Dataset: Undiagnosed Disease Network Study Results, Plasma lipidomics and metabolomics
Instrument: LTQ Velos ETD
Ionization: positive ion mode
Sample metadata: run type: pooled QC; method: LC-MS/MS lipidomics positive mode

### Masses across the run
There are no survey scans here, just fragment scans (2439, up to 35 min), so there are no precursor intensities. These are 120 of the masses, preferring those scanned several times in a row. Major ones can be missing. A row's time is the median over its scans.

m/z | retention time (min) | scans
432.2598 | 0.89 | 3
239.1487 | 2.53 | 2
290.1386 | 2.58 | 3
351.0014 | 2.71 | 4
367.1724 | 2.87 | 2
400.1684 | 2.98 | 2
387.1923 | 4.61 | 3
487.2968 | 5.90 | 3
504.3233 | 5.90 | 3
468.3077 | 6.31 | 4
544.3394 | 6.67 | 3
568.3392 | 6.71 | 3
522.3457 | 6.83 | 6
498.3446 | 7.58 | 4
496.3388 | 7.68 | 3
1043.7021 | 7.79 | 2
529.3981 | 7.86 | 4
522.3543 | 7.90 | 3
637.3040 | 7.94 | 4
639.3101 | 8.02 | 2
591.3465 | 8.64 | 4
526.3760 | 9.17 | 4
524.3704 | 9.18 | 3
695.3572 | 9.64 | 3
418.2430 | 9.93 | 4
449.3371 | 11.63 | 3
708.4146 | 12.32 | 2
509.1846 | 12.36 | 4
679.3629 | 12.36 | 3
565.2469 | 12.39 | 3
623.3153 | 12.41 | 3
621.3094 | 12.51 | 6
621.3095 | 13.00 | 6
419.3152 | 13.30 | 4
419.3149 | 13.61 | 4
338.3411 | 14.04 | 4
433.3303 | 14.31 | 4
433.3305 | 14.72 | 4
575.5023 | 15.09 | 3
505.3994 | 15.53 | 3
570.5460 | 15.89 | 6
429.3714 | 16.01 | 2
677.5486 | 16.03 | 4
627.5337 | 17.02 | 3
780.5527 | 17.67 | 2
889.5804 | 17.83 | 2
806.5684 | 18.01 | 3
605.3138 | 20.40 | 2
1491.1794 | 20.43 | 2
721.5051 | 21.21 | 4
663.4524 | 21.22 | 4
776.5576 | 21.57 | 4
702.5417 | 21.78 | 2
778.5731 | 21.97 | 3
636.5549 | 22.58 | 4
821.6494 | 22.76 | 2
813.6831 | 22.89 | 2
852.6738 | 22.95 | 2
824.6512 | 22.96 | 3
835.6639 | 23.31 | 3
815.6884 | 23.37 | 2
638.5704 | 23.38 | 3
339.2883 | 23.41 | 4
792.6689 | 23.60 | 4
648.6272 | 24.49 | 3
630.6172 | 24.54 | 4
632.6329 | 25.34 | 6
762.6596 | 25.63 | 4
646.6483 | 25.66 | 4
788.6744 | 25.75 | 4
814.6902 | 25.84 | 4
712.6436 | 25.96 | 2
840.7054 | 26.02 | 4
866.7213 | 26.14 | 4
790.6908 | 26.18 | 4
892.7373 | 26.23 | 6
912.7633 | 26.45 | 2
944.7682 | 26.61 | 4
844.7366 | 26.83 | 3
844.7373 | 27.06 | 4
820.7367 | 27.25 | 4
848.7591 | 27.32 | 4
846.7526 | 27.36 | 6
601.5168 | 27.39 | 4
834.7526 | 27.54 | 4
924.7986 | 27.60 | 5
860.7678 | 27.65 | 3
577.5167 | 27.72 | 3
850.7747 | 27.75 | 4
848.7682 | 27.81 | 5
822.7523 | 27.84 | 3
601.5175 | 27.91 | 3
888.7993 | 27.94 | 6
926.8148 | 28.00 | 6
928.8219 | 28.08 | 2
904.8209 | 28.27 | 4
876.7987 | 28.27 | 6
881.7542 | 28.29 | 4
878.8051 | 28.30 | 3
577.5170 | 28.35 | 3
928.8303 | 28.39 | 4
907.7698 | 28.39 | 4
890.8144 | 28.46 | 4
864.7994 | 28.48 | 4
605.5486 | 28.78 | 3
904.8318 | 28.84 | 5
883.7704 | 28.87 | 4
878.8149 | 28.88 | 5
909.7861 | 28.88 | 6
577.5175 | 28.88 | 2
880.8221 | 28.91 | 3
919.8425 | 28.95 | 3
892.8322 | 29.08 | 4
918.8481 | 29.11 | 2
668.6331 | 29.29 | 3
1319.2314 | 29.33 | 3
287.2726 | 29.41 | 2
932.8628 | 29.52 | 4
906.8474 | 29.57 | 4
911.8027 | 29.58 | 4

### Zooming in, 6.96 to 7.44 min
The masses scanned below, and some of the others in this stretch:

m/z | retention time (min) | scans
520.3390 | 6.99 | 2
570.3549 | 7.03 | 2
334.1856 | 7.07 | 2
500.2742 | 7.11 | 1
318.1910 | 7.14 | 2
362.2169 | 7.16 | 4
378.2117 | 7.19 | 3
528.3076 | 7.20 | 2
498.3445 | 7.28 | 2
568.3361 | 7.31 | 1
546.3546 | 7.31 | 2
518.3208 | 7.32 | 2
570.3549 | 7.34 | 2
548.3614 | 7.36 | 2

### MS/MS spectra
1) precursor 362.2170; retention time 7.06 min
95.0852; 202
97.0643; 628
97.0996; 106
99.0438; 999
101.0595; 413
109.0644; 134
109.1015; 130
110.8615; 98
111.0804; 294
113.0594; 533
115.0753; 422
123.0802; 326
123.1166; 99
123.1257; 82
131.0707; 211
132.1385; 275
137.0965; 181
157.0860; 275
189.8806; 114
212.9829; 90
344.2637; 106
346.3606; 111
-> Ion formula C17H32NO7+; adduct and structure open.
Fragment ions: 157.0860 C8H13O3+; 137.0965 C9H13O+; 131.0707 C6H11O3+; 123.1166 C9H15+; 123.0802 C8H11O+; 115.0753 C6H11O2+; 113.0594 C6H9O2+; 111.0804 C7H11O+; 109.1015 C8H13+; 109.0644 C7H9O+; 101.0595 C5H9O2+; 99.0438 C5H7O2+; 97.0643 C6H9O+; 95.0852 C7H11+

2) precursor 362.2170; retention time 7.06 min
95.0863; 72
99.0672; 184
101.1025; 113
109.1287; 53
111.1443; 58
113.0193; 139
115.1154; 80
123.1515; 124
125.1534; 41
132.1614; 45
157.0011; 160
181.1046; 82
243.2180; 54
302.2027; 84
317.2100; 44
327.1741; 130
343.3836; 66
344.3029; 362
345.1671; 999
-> Ion formula C17H32NO7+; adduct and structure open. This scan alone may not settle the call.

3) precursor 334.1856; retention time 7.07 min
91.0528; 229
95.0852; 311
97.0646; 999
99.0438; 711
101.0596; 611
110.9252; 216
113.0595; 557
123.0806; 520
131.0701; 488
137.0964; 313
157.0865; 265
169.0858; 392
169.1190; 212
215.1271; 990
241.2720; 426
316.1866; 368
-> Ion C15H28NO7+, likely [M+NH4]+ of C15H24O7; structure open. This scan alone may not settle the call.
Fragment ions: 215.1271 C11H19O4+; 169.0858 C9H13O3+; 157.0865 C8H13O3+; 137.0964 C9H13O+; 131.0701 C6H11O3+; 123.0806 C8H11O+; 113.0595 C6H9O2+; 101.0596 C5H9O2+; 99.0438 C5H7O2+; 97.0646 C6H9O+; 95.0852 C7H11+

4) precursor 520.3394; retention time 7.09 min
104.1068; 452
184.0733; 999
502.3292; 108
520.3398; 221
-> Fragments are those of a lysophosphatidylcholine. Mass fits LPC 18:2, C26H50NO7P, as [M+H]+.
Fragment ions: 520.3398 C26H51NO7P+ precursor; 502.3292 C26H49NO6P+; 184.0733 C5H15NO4P+; 104.1068 C5H14NO+

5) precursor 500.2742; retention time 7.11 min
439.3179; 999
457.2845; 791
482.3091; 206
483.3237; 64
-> Ion formula C23H44NNaO7P+; adduct and structure open. This scan alone may not settle the call. Much of the strong signal is not assigned to this ion.

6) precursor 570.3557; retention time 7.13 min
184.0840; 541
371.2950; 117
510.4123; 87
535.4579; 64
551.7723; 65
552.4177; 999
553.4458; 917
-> Best ion formula, uncertain: C30H53NO7P+. This scan alone may not settle the call. Much of the strong signal is not assigned to this ion.

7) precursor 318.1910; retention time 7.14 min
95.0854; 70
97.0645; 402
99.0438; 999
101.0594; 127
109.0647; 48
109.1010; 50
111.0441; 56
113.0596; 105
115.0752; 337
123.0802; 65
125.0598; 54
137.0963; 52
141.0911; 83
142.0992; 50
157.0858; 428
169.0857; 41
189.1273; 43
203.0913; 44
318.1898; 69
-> Ion C15H28NO6+, likely [M+NH4]+ of C15H24O6; structure open.
Fragment ions: 318.1898 C15H28NO6+ precursor; 203.0913 C9H15O5+; 189.1273 C13H17O+; 169.0857 C9H13O3+; 157.0858 C8H13O3+; 141.0911 C8H13O2+; 137.0963 C9H13O+; 125.0598 C7H9O2+; 123.0802 C8H11O+; 115.0752 C6H11O2+; 113.0596 C6H9O2+; 111.0441 C6H7O2+; 109.1010 C8H13+; 109.0647 C7H9O+; 101.0594 C5H9O2+; 99.0438 C5H7O2+; 97.0645 C6H9O+; 95.0854 C7H11+
Candidates for C15H24O6 [M+NH4]+, with the chance of each: CC=COC1C(C2COC(C)(C)O2)OC2OC(C)(C)OC21, p=11%; something else, p=89%

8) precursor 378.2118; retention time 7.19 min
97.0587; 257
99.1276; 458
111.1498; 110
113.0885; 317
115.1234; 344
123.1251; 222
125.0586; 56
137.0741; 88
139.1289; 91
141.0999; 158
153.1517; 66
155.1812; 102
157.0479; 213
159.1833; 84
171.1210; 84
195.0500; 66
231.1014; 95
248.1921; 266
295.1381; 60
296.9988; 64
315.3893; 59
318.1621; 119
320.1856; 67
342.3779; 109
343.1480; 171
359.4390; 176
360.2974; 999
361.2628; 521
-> Best ion formula, uncertain: C17H32NO8+. This scan alone may not settle the call.

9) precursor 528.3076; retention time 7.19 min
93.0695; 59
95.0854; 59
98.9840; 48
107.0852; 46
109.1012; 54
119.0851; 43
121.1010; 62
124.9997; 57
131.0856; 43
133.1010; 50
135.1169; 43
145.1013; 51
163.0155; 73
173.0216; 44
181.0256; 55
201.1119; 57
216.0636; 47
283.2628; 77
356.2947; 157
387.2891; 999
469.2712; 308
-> [M+H]+ of LPE 22:5, C27H46NO7P (rule-based lipid annotation).
Fragment ions: 469.2712 C25H42O6P+; 387.2891 C25H39O3+; 356.2947 C24H38NO+; 283.2628 C18H35O2+; 216.0636 C5H15NO6P+; 201.1119 C10H17O4+; 181.0256 C5H10O5P+; 173.0216 C3H10O6P+; 163.0155 C5H8O4P+; 145.1013 C11H13+; 135.1169 C10H15+; 133.1010 C10H13+; 131.0856 C10H11+; 121.1010 C9H13+; 119.0851 C9H11+; 109.1012 C8H13+; 107.0852 C8H11+; 98.9840 H4O4P+; 95.0854 C7H11+; 93.0695 C7H9+

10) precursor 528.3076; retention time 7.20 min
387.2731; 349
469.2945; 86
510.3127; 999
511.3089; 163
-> Ion formula C27H47NO7P+; adduct and structure open. This scan alone may not settle the call.

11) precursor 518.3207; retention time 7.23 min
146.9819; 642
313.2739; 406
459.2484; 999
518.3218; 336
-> A weak lead: LPC 16:0, C24H50NO7P, [M+Na]+.
Fragment ions: 518.3218 C24H50NNaO7P+ precursor; 459.2484 C21H41NaO7P+; 313.2739 C19H37O3+; 146.9819 C2H5NaO4P+

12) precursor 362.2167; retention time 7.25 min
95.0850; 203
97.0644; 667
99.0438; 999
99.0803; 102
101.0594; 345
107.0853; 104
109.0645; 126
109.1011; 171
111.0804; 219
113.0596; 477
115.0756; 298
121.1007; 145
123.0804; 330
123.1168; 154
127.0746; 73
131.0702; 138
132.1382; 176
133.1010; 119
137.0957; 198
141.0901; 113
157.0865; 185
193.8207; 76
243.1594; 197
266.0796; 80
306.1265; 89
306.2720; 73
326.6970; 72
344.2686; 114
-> Ion C17H32NO7+, likely [M+NH4]+ of C17H28O7; structure open.
Fragment ions: 243.1594 C13H23O4+; 157.0865 C8H13O3+; 141.0901 C8H13O2+; 137.0957 C9H13O+; 133.1010 C10H13+; 131.0702 C6H11O3+; 127.0746 C7H11O2+; 123.1168 C9H15+; 123.0804 C8H11O+; 121.1007 C9H13+; 115.0756 C6H11O2+; 113.0596 C6H9O2+; 111.0804 C7H11O+; 109.1011 C8H13+; 109.0645 C7H9O+; 107.0853 C8H11+; 101.0594 C5H9O2+; 99.0803 C6H11O+; 99.0438 C5H7O2+; 97.0644 C6H9O+; 95.0850 C7H11+

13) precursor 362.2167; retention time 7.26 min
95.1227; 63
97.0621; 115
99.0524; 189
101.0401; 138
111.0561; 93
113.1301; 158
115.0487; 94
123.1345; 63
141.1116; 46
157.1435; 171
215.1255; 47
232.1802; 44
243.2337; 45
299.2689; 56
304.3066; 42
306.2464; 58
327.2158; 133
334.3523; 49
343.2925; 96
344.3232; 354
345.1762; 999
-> Ion formula C17H32NO7+; adduct and structure open. This scan alone may not settle the call.

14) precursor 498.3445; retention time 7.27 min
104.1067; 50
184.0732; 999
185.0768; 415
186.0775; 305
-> Best ion formula, uncertain: C24H51NO7P+. What was isolated is the M+2 isotope of that ion.

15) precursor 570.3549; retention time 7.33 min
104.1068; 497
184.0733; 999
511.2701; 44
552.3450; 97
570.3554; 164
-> Level 3: LPC 22:5 | C30H52NO7P | [M+H]+.
Fragment ions: 570.3554 C30H53NO7P+ precursor; 552.3450 C30H51NO6P+; 184.0733 C5H15NO4P+; 104.1068 C5H14NO+

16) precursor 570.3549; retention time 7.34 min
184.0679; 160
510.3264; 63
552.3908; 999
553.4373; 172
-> Ion formula C30H53NO7P+; adduct and structure open. This scan alone may not settle the call. Much of the strong signal is not assigned to this ion.

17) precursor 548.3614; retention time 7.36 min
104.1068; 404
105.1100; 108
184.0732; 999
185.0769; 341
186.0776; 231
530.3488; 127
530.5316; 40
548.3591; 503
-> A weak lead: LPC 20:3, C28H52NO7P, [M+H]+. What was isolated is the M+2 isotope of that ion.

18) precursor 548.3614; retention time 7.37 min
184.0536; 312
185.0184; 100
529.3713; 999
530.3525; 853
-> Best ion formula, uncertain: C28H53NO7P+. What was isolated is the M+2 isotope of that ion.

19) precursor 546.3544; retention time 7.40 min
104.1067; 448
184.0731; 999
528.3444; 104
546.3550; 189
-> Lipid: LPC 20:3 (C28H52NO7P, [M+H]+). Double-bond position and branching are not determined.
Fragment ions: 546.3550 C28H53NO7P+ precursor; 528.3444 C28H51NO6P+; 184.0731 C5H15NO4P+; 104.1067 C5H14NO+

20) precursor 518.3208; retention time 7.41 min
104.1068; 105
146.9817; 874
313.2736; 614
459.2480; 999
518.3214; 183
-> A weak lead: LPC 16:0, C24H50NO7P, [M+Na]+.
Fragment ions: 518.3214 C24H50NNaO7P+ precursor; 459.2480 C21H41NaO7P+; 313.2736 C19H37O3+; 146.9817 C2H5NaO4P+; 104.1068 C5H14NO+

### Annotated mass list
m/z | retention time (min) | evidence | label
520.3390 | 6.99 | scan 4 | LPC 18:2, C26H50NO7P [M+H]+
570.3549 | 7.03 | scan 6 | tentatively C30H53NO7P+ (the spectrum may be mixed)
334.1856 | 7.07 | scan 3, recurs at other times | probably C15H24O7 [M+NH4]+ (perhaps background, or a peak's tail)
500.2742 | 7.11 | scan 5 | probably C23H44NNaO7P+ (the spectrum may be mixed)
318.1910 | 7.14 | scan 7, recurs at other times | probably C15H24O6 [M+NH4]+ (perhaps background, or a peak's tail)
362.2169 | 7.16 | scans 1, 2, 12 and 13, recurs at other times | probably C17H28O7 [M+NH4]+ (perhaps background, or a peak's tail)
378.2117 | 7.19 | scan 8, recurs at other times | tentatively C17H32NO8+ (perhaps background, or a peak's tail)
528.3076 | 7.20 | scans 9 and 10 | LPE 22:5, C27H46NO7P [M+H]+
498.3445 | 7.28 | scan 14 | perhaps an isotope peak of C24H51NO7P+
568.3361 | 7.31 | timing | probably [M+Na]+ of the molecule that gives 546.3546 (LPC 20:3)
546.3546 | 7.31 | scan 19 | LPC 20:3, C28H52NO7P [M+H]+
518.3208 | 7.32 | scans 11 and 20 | tentatively LPC 16:0, C24H50NO7P [M+Na]+
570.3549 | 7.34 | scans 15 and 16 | LPC 22:5, C30H52NO7P [M+H]+
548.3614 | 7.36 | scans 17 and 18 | perhaps an isotope peak of C28H53NO7P+

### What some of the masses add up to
- At 7.31 min, 2 masses probably come from one molecule, LPC 20:3 (C28H52NO7P): 546.3546 [M+H]+ and 568.3361 [M+Na]+.